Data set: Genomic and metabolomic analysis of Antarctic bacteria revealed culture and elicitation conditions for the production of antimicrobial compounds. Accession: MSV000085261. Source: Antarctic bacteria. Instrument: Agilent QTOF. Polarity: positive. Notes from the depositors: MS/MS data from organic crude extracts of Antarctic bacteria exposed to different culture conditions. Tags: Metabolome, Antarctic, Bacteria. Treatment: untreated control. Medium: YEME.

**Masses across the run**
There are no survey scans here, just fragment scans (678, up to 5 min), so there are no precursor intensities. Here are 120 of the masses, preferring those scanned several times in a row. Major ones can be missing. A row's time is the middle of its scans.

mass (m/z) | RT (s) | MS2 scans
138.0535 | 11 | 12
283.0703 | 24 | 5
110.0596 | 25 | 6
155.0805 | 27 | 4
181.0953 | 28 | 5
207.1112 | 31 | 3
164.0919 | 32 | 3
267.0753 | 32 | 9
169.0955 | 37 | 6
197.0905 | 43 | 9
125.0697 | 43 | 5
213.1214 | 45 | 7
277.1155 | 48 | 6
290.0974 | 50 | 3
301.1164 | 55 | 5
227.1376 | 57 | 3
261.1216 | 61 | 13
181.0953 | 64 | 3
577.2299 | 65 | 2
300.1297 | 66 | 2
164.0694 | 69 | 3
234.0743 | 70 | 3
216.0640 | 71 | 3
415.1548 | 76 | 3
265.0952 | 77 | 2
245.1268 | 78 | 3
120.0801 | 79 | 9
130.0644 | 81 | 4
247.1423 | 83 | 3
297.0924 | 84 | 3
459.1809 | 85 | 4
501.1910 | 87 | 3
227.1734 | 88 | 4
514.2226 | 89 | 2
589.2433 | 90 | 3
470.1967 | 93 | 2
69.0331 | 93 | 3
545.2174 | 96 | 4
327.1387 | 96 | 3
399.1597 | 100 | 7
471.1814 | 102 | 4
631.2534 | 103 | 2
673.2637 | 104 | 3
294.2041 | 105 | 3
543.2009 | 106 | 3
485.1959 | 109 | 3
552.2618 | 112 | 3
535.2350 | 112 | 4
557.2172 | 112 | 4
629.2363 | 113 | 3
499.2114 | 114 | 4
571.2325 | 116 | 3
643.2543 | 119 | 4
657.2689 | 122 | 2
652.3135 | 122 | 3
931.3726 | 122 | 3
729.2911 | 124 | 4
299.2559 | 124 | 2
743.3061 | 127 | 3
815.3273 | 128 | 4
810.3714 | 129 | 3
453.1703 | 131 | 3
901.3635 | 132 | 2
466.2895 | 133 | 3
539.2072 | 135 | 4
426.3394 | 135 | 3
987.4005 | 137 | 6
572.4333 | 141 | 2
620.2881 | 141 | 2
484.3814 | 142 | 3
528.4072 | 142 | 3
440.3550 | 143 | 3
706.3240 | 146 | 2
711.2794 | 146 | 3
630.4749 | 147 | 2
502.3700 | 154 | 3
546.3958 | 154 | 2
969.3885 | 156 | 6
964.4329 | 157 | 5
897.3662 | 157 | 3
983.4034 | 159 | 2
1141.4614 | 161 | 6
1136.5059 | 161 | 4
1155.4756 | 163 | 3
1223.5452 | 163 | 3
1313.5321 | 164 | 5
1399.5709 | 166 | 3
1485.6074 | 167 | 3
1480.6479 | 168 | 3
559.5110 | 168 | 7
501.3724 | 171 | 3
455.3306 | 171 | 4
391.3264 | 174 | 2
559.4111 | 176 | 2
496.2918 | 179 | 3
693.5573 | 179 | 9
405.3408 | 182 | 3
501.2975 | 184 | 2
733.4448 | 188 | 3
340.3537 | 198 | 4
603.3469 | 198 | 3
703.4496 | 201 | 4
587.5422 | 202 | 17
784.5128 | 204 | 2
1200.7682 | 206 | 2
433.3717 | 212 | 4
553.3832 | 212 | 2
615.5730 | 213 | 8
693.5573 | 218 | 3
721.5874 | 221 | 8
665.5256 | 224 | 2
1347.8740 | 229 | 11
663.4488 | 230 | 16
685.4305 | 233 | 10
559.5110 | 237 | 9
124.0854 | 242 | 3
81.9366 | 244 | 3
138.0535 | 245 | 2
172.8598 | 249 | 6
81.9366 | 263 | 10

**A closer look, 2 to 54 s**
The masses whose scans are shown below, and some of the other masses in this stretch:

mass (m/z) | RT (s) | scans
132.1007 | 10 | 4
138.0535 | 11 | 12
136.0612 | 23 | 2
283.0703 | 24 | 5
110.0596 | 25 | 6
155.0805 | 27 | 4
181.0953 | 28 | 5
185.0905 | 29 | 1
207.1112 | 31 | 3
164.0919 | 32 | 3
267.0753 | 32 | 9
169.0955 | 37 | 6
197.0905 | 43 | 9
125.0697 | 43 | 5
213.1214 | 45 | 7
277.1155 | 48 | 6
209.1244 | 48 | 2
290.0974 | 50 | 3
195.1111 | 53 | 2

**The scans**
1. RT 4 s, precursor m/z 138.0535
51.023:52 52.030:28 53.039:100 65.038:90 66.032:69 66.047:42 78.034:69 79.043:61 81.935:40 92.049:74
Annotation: Ion formula C7H8NO2+; adduct and structure open. Estimated probability 1.00.
Peak formulas, by exact mass:
92.049: C6H6N+ (loss of CH2O2)
78.034: C5H4N+ (loss of C2H4O2)
66.032: C4H4N+ (loss of C3H4O2)
65.038: C5H5+ (loss of C2H3NO2)
53.039: C4H5+ (loss of C3H3NO2)
51.023: C4H3+ (loss of C3H5NO2)

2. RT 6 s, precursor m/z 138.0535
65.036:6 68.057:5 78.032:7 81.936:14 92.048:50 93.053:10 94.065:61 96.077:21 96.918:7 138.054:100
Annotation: Ion formula C7H8NO2+; adduct and structure open. Estimated probability 0.92.
Peak formulas, by exact mass:
138.054: C7H8NO2+ precursor
94.065: C6H8N+ (loss of CO2)
92.048: C6H6N+ (loss of CH2O2)

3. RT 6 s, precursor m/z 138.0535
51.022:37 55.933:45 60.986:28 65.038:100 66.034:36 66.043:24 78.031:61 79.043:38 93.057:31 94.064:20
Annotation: Ion formula C7H8NO2+; adduct and structure open. Estimated probability 1.00.
Peak formulas, by exact mass:
94.064: C6H8N+ (loss of CO2)
66.034: C4H4N+ (loss of C3H4O2)
65.038: C5H5+ (loss of C2H3NO2)
51.022: C4H3+ (loss of C3H5NO2)

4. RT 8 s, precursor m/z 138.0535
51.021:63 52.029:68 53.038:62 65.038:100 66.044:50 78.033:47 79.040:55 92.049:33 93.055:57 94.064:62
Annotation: Ion formula C7H8NO2+; adduct and structure open. Estimated probability 1.00.
Peak formulas, by exact mass:
94.064: C6H8N+ (loss of CO2)
92.049: C6H6N+ (loss of CH2O2)
78.033: C5H4N+ (loss of C2H4O2)
65.038: C5H5+ (loss of C2H3NO2)
53.038: C4H5+ (loss of C3H3NO2)

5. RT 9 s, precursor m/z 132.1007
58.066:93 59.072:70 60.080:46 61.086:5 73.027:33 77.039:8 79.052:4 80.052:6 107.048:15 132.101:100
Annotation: C6H14NO2+; most likely C6H13NO2 as [M+H]+. No structure assigned. Estimated probability 0.90.
Structure candidates for C6H13NO2 [M+H]+, most likely first:
Beta-alanine betaine, C[N+](C)(C)CCC(=O)[O-], p=0.56
none of these, p=0.44
Peak formulas, by exact mass:
132.101: C6H14NO2+ precursor
79.052: C6H7+ (loss of 2 H2O + NH3)
73.027: C3H5O2+ (loss of C3H9N)
60.080: C3H10N+ (loss of C3H4O2)
58.066: C3H8N+ (loss of C3H6O2)

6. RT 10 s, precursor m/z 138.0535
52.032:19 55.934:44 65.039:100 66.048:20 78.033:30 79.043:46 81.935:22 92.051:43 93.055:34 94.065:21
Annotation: Ion formula C7H8NO2+; adduct and structure open. Estimated probability 1.00. Class: Pyridines and derivatives.
Peak formulas, by exact mass:
94.065: C6H8N+ (loss of CO2)
92.051: C6H6N+ (loss of CH2O2)
78.033: C5H4N+ (loss of C2H4O2)
65.039: C5H5+ (loss of C2H3NO2)

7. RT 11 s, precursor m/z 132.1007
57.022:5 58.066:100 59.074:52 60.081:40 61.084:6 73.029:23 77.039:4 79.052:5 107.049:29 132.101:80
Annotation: C6H14NO2+; most likely C6H13NO2 as [M+H]+. No structure assigned. Estimated probability 0.90.
Structure candidates for C6H13NO2 [M+H]+, most likely first:
Beta-alanine betaine, C[N+](C)(C)CCC(=O)[O-], p=0.56
none of these, p=0.44
Peak formulas, by exact mass:
132.101: C6H14NO2+ precursor
73.029: C3H5O2+ (loss of C3H9N)
60.081: C3H10N+ (loss of C3H4O2)
58.066: C3H8N+ (loss of C3H6O2)

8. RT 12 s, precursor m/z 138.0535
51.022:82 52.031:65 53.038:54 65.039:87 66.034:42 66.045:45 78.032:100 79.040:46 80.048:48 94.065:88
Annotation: Ion formula C7H8NO2+; adduct and structure open. Estimated probability 1.00.
Peak formulas, by exact mass:
94.065: C6H8N+ (loss of CO2)
80.048: C5H6N+ (loss of C2H2O2)
78.032: C5H4N+ (loss of C2H4O2)
66.034: C4H4N+ (loss of C3H4O2)
65.039: C5H5+ (loss of C2H3NO2)
53.038: C4H5+ (loss of C3H3NO2)
51.022: C4H3+ (loss of C3H5NO2)

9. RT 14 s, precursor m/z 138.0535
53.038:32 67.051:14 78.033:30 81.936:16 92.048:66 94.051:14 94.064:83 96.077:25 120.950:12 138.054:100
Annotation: Ion formula C7H8NO2+; adduct and structure open. Estimated probability 1.00.
Peak formulas, by exact mass:
138.054: C7H8NO2+ precursor
94.064: C6H8N+ (loss of CO2)
92.048: C6H6N+ (loss of CH2O2)
78.033: C5H4N+ (loss of C2H4O2)
53.038: C4H5+ (loss of C3H3NO2)

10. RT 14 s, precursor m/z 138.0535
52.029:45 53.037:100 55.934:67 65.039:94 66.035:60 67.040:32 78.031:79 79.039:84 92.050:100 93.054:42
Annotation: Ion formula C7H8NO2+; adduct and structure open. Estimated probability 1.00.
Peak formulas, by exact mass:
92.050: C6H6N+ (loss of CH2O2)
66.035: C4H4N+ (loss of C3H4O2)
65.039: C5H5+ (loss of C2H3NO2)
53.037: C4H5+ (loss of C3H3NO2)

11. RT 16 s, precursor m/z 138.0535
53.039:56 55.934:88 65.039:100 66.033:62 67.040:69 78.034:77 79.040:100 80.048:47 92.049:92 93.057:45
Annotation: Ion formula C7H8NO2+; adduct and structure open. Estimated probability 1.00. Class: Pyridines and derivatives.
Peak formulas, by exact mass:
92.049: C6H6N+ (loss of CH2O2)
78.034: C5H4N+ (loss of C2H4O2)
66.033: C4H4N+ (loss of C3H4O2)
65.039: C5H5+ (loss of C2H3NO2)
53.039: C4H5+ (loss of C3H3NO2)

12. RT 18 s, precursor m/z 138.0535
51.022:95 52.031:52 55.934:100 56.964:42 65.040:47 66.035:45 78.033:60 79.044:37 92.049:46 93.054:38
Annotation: Ion formula C7H8NO2+; adduct and structure open. A better scan would help confirm this. Estimated probability 0.98.
Peak formulas, by exact mass:
92.049: C6H6N+ (loss of CH2O2)
78.033: C5H4N+ (loss of C2H4O2)
66.035: C4H4N+ (loss of C3H4O2)
65.040: C5H5+ (loss of C2H3NO2)
51.022: C4H3+ (loss of C3H5NO2)

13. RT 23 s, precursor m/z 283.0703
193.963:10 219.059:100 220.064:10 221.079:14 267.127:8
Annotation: Formula only (level 4): C12H14ClF3O2, [M+H]+.
Peak formulas, by exact mass:
221.079: C10H12F3O2+ (loss of C2H3Cl)
219.059: C10H13ClFO2+ (loss of C2H2F2)

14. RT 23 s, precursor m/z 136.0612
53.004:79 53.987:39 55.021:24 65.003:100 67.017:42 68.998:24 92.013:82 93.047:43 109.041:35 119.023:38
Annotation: Ion formula probably C5H6N5+. A better scan would help confirm this. Some main peaks are unassigned, so the spectrum may be mixed.

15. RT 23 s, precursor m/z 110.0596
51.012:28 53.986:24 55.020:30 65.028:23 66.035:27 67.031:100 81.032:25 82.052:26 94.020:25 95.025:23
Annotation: Ion formula probably C6H8NO+. A better scan would help confirm this. Some main peaks are unassigned, so the spectrum may be mixed.

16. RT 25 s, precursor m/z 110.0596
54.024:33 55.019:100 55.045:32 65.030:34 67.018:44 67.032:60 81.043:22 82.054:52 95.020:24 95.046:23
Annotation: Ion formula C6H8NO+; adduct and structure open.

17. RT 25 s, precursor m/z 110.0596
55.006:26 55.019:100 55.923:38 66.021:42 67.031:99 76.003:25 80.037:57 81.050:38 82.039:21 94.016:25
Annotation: Ion formula C6H8NO+; adduct and structure open. A better scan would help confirm this. Some main peaks are unassigned, so the spectrum may be mixed.

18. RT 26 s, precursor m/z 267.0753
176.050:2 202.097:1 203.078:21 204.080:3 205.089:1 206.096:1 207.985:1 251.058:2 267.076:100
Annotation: Ion formula probably C10H16N2NaO3S+. Estimated probability 0.70.
Structure candidates for C10H16N2O3S [M+Na]+, most likely first:
Cyclo(L-Pro-OMet), C[S+]([O-])CCC1NC(=O)C2CCCN2C1=O, p=0.41
none of these, p=0.59
Peak formulas, by exact mass:
267.076: C10H16N2NaO3S+ precursor
203.078: C9H12N2NaO2+ (loss of CH4OS)
176.050: C8H11NNaS+ (loss of C2H5NO3)

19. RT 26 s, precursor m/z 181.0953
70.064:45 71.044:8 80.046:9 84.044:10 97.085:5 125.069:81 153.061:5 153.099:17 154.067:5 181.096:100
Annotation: Ion formula C9H13N2O2+; adduct and structure open. A better scan would help confirm this. Estimated probability 0.98.
Peak formulas, by exact mass:
181.096: C9H13N2O2+ precursor
125.069: C6H9N2O+ (loss of C3H4O)
84.044: C4H6NO+ (loss of C5H7NO)
70.064: C4H8N+ (loss of C5H5NO2)

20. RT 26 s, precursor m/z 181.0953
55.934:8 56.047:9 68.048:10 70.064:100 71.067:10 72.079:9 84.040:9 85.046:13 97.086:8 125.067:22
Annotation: Ion formula C9H13N2O2+; adduct and structure open. A better scan would help confirm this. Estimated probability 0.93.
Peak formulas, by exact mass:
72.079: C4H10N+ (loss of C5H3NO2)
70.064: C4H8N+ (loss of C5H5NO2)
68.048: C4H6N+ (loss of C5H7NO2)

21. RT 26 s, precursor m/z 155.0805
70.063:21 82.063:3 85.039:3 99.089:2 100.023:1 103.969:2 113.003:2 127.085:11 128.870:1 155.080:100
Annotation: [M+H]+ of C7H10N2O2: Cyclo-prolylglycine, O=C1NCC(=O)N2CCCC12, or an isomer much like it. Estimated probability 0.90.
Peak formulas, by exact mass:
155.080: C7H11N2O2+ precursor
127.085: C6H11N2O+ (loss of CO)
85.039: C3H5N2O+ (loss of C4H6O)
70.063: C4H8N+ (loss of C3H3NO2)

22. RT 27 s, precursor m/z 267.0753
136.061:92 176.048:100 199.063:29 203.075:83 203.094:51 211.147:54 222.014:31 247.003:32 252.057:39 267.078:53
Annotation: Ion formula probably C10H16N2NaO3S+. A better scan would help confirm this. Estimated probability 0.69.
Structure candidates for C10H16N2O3S [M+Na]+, most likely first:
Cyclo(L-Pro-OMet), C[S+]([O-])CCC1NC(=O)C2CCCN2C1=O, p=0.26
none of these, p=0.74
Peak formulas, by exact mass:
267.078: C10H16N2NaO3S+ precursor
203.075: C9H15O3S+ (loss of CHN2Na)
176.048: C8H11NNaS+ (loss of C2H5NO3)

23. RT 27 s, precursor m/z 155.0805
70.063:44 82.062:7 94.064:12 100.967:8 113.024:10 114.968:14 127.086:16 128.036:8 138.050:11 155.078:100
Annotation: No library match. No formula scored well. Neutral losses: CO to 127.086. Small ions: 70.063 C4H8N+. Commonly read as 70.063 (proline immonium), though other structures fit.

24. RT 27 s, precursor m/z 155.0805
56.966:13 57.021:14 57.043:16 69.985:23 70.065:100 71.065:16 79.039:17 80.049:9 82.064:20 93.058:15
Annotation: C7H11N2O2+; most likely C7H10N2O2 as [M+H]+. No structure assigned. Estimated probability 0.91.
Structure candidates for C7H10N2O2 [M+H]+, most likely first:
Cyclo-prolylglycine, O=C1NCC(=O)N2CCCC12, p=0.29
3-propan-2-ylidenepiperazine-2,5-dione, CC(C)=C1NC(=O)CNC1=O, p=0.06
none of these, p=0.65
Peak formulas, by exact mass:
82.064: C5H8N+ (loss of C2H3NO2)
80.049: C5H6N+ (loss of C2H5NO2)
70.065: C4H8N+ (loss of C3H3NO2)

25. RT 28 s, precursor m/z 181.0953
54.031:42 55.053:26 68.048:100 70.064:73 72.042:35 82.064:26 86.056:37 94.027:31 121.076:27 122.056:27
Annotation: Ion formula probably C9H13N2O2+. Estimated probability 0.57.
Peak formulas, by exact mass:
121.076: C7H9N2+ (loss of C2H4O2)
94.027: C5H4NO+ (loss of C4H9NO)
82.064: C5H8N+ (loss of C4H5NO2)
70.064: C4H8N+ (loss of C5H5NO2)
68.048: C4H6N+ (loss of C5H7NO2)
55.053: C4H7+ (loss of C5H6N2O2)

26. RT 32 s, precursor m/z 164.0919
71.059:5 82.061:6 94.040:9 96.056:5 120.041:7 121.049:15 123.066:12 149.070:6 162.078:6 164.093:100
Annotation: C7H9N5, [M+H]+: 6-dimethylaminopurine or an isomer (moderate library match). CN(C)c1ncnc2[nH]cnc12.
Peak formulas, by exact mass:
164.093: C7H10N5+ precursor
123.066: C5H7N4+ (loss of C2H3N)
121.049: C5H5N4+ (loss of C2H5N)
96.056: C4H6N3+ (loss of C3H4N2)
94.040: C4H4N3+ (loss of C3H6N2)
71.059: C3H7N2+ (loss of C4H3N3)

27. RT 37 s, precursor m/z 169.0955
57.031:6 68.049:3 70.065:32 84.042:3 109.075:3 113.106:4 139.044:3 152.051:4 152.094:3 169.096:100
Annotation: Tentatively Cyclo(-Ala-Pro), CC1N=C(O)C2CCCN2C1=O (C8H12N2O2, [M+H]+). A better scan would help confirm this. Estimated probability 0.68.
Structure candidates for C8H12N2O2 [M+H]+, most likely first:
Cyclo(-Ala-Pro), CC1N=C(O)C2CCCN2C1=O, p=0.68
none of these, p=0.32
Peak formulas, by exact mass:
169.096: C8H13N2O2+ precursor
113.106: C6H13N2+ (loss of C2O2)
109.075: C6H9N2+ (loss of C2H4O2)
70.065: C4H8N+ (loss of C4H5NO2)
68.049: C4H6N+ (loss of C4H7NO2)

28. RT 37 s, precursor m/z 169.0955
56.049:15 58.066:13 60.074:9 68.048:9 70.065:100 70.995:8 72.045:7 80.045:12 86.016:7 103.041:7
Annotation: C8H13N2O2+; most likely C8H12N2O2 as [M+H]+. No structure assigned. A better scan would help confirm this. Estimated probability 0.88.
Structure candidates for C8H12N2O2 [M+H]+, most likely first:
Cyclo(-Ala-Pro), CC1N=C(O)C2CCCN2C1=O, p=0.18
CC1C(=O)NC(=O)C2CCCN12, p=0.03
none of these, p=0.79
Peak formulas, by exact mass:
72.045: C3H6NO+ (loss of C5H7NO)
70.065: C4H8N+ (loss of C4H5NO2)
68.048: C4H6N+ (loss of C4H7NO2)
58.066: C3H8N+ (loss of C5H5NO2)
56.049: C3H6N+ (loss of C5H7NO2)

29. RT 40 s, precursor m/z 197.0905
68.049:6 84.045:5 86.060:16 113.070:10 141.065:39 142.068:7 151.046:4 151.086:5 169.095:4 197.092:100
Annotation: Ion formula C9H13N2O3+; adduct and structure open. Estimated probability 0.99.
Structure candidates, most likely first:
CC=C1NC(=O)C2CC(O)CN2C1=O as [M+H]+ (in silico), p=0.11
O=C1NC(CCO)C(=O)N2CC(O)CC12 as [M+H-H2O]+, p=0.05
none of these, p=0.84
Peak formulas, by exact mass:
197.092: C9H13N2O3+ precursor
151.086: C8H11N2O+ (loss of CH2O2)
141.065: C6H9N2O2+ (loss of C3H4O)
113.070: C5H9N2O+ (loss of C4H4O2)
86.060: C4H8NO+ (loss of C5H5NO2)
84.045: C4H6NO+ (loss of C5H7NO2)
68.049: C4H6N+ (loss of C5H7NO3)

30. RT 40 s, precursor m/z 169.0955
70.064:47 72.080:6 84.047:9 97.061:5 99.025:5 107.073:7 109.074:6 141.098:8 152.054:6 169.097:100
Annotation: Ion formula probably C8H13N2O2+. Estimated probability 0.68.
Peak formulas, by exact mass:
169.097: C8H13N2O2+ precursor
72.080: C4H10N+ (loss of C4H3NO2)
70.064: C4H8N+ (loss of C4H5NO2)

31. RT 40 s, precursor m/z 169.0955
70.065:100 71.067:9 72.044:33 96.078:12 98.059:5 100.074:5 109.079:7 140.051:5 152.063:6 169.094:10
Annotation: [M+H]+ of C8H12N2O2; a weak lead is Cyclo(-Ala-Pro), CC1N=C(O)C2CCCN2C1=O or something close to it. Estimated probability 0.52.
Structure candidates for C8H12N2O2 [M+H]+, most likely first:
Cyclo(-Ala-Pro), CC1N=C(O)C2CCCN2C1=O, p=0.40
none of these, p=0.60
Peak formulas, by exact mass:
98.059: C5H8NO+ (loss of C3H5NO)
72.044: C3H6NO+ (loss of C5H7NO)
70.065: C4H8N+ (loss of C4H5NO2)

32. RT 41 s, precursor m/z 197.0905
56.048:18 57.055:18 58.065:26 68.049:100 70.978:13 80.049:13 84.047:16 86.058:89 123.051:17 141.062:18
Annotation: C9H13N2O3+; most likely C9H12N2O3 as [M+H]+. No structure assigned. Estimated probability 0.86.
Structure candidates for C9H12N2O3 [M+H]+, most likely first:
C=CCN1C(=O)N2CCCC2(O)C1=O, p=0.04
C=CCN1C(=O)C2CC(O)CN2C1=O (in silico), p=0.03
C=CC1NC(=O)C2CC(O)CN2C1=O (in silico), p=0.03
O=C1C2CC(O)CN2C(=O)N1C1CC1 (in silico), p=0.03
none of these, p=0.87
Peak formulas, by exact mass:
86.058: C4H8NO+ (loss of C5H5NO2)
80.049: C5H6N+ (loss of C4H7NO3)
68.049: C4H6N+ (loss of C5H7NO3)
58.065: C3H8N+ (loss of C6H5NO3)
56.048: C3H6N+ (loss of C6H7NO3)

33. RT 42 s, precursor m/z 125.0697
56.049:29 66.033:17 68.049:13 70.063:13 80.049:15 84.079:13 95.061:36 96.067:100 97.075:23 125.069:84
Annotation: C6H9N2O+; most likely C6H8N2O as [M+H]+. No structure assigned. Estimated probability 0.90.
Peak formulas, by exact mass:
125.069: C6H9N2O+ precursor
97.075: C5H9N2+ (loss of CO)
95.061: C5H7N2+ (loss of CH2O)
80.049: C5H6N+ (loss of CH3NO)
68.049: C4H6N+ (loss of C2H3NO)
66.033: C4H4N+ (loss of C2H5NO)
56.049: C3H6N+ (loss of C3H3NO)

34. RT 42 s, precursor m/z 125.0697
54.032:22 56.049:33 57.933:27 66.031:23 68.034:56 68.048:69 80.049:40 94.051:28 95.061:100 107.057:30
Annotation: C6H9N2O+; most likely C6H8N2O as [M+H]+. No structure assigned. Estimated probability 0.80.
Structure candidates for C6H8N2O [M+H]+, most likely first:
Cn1cnc(CC=O)c1, p=0.16
2-(1-methylimidazol-4-yl)ethenol, Cn1cnc(C=CO)c1, p=0.12
none of these, p=0.72
Peak formulas, by exact mass:
95.061: C5H7N2+ (loss of CH2O)
80.049: C5H6N+ (loss of CH3NO)
68.048: C4H6N+ (loss of C2H3NO)
56.049: C3H6N+ (loss of C3H3NO)

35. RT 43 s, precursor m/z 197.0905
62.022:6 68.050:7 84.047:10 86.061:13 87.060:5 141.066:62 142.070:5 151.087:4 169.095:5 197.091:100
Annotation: Ion formula C9H13N2O3+; adduct and structure open. Estimated probability 0.99.
Structure candidates, most likely first:
CC=C1NC(=O)C2CC(O)CN2C1=O as [M+H]+ (in silico), p=0.11
O=C1NC(CCO)C(=O)N2CC(O)CC12 as [M+H-H2O]+, p=0.05
none of these, p=0.84
Peak formulas, by exact mass:
197.091: C9H13N2O3+ precursor
169.095: C8H13N2O2+ (loss of CO)
151.087: C8H11N2O+ (loss of CH2O2)
141.066: C6H9N2O2+ (loss of C3H4O)
86.061: C4H8NO+ (loss of C5H5NO2)
68.050: C4H6N+ (loss of C5H7NO3)
62.022: CH4NO2+ (loss of C8H9NO)

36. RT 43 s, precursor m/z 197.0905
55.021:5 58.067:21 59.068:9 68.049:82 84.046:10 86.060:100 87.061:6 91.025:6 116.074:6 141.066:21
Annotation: C9H13N2O3+; most likely C9H12N2O3 as [M+H]+. No structure assigned. Estimated probability 0.89.
Structure candidates for C9H12N2O3 [M+H]+, most likely first:
C=CCN1C(=O)N2CCCC2(O)C1=O, p=0.04
C=CCN1C(=O)C2CC(O)CN2C1=O (in silico), p=0.03
C=CC1NC(=O)C2CC(O)CN2C1=O (in silico), p=0.03
O=C1C2CC(O)CN2C(=O)N1C1CC1 (in silico), p=0.03
none of these, p=0.87
Peak formulas, by exact mass:
141.066: C6H9N2O2+ (loss of C3H4O)
86.060: C4H8NO+ (loss of C5H5NO2)
84.046: C4H6NO+ (loss of C5H7NO2)
68.049: C4H6N+ (loss of C5H7NO3)

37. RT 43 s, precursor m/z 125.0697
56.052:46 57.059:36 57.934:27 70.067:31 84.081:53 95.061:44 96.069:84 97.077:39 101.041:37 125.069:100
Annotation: Ion formula C6H9N2O+; adduct and structure open. A better scan would help confirm this. Some main peaks are unassigned, so the spectrum may be mixed.

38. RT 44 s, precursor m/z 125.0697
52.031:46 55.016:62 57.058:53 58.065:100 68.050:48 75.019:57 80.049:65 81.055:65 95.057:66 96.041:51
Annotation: C6H9N2O+; most likely C6H8N2O as [M+H]+. No structure assigned. A better scan would help confirm this. Estimated probability 0.83.
Structure candidates for C6H8N2O [M+H]+, most likely first:
3,5-dimethyl-1H-pyridazin-6-one, Cc1cc(C)c(=O)[nH]n1, p=0.25
5-Methyl-2-pyrazinemethanol, Cc1cnc(CO)cn1, p=0.07
1,3-Dimethyl-1H-pyrazole-4-carbaldehyde, Cc1nn(C)cc1C=O, p=0.06
none of these, p=0.62
Peak formulas, by exact mass:
80.049: C5H6N+ (loss of CH3NO)
68.050: C4H6N+ (loss of C2H3NO)
58.065: C3H8N+ (loss of C3HNO)

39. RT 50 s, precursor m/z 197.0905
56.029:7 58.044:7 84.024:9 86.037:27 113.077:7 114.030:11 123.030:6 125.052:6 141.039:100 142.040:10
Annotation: Ion formula probably C9H13N2O3+. A better scan would help confirm this.

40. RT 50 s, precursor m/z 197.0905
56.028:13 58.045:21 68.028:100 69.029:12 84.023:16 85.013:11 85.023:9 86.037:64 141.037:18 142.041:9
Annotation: Ion formula probably C9H13N2O3+. A better scan would help confirm this. Some main peaks are unassigned, so the spectrum may be mixed.

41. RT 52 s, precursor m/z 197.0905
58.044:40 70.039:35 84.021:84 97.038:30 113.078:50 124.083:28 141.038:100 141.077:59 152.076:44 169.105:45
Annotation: Ion formula probably C9H13N2O3+. A better scan would help confirm this.

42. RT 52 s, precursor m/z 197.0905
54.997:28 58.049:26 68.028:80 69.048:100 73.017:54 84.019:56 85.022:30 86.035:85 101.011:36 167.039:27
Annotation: Ion formula probably C9H13N2O3+. A better scan would help confirm this. Some main peaks are unassigned, so the spectrum may be mixed.

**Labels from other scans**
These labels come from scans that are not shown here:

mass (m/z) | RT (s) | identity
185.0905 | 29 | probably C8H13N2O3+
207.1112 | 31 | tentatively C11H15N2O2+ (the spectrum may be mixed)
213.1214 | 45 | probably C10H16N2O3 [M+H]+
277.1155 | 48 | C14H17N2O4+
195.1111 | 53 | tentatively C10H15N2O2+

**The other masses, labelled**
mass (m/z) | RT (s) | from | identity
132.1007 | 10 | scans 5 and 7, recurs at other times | probably C6H13NO2 [M+H]+ (perhaps background, or a peak's tail)
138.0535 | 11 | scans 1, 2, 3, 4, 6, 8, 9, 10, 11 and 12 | C7H8NO2+
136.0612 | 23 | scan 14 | tentatively C5H6N5+ (the spectrum may be mixed)
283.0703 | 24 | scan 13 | probably C12H14ClF3O2 [M+H]+
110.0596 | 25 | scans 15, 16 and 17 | tentatively C6H8NO+ (the spectrum may be mixed)
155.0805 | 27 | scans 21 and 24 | Cyclo-prolylglycine or an isomer, C7H10N2O2 [M+H]+
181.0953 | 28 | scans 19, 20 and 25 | probably C9H13N2O2+
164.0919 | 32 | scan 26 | tentatively 6-dimethylaminopurine or an isomer, C7H9N5 [M+H]+
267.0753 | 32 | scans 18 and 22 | tentatively C10H16N2NaO3S+
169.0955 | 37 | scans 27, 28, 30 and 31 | tentatively Cyclo(-Ala-Pro), C8H12N2O2 [M+H]+
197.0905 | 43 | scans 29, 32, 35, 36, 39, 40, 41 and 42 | probably C9H12N2O3 [M+H]+
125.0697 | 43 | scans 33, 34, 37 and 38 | probably C6H8N2O [M+H]+
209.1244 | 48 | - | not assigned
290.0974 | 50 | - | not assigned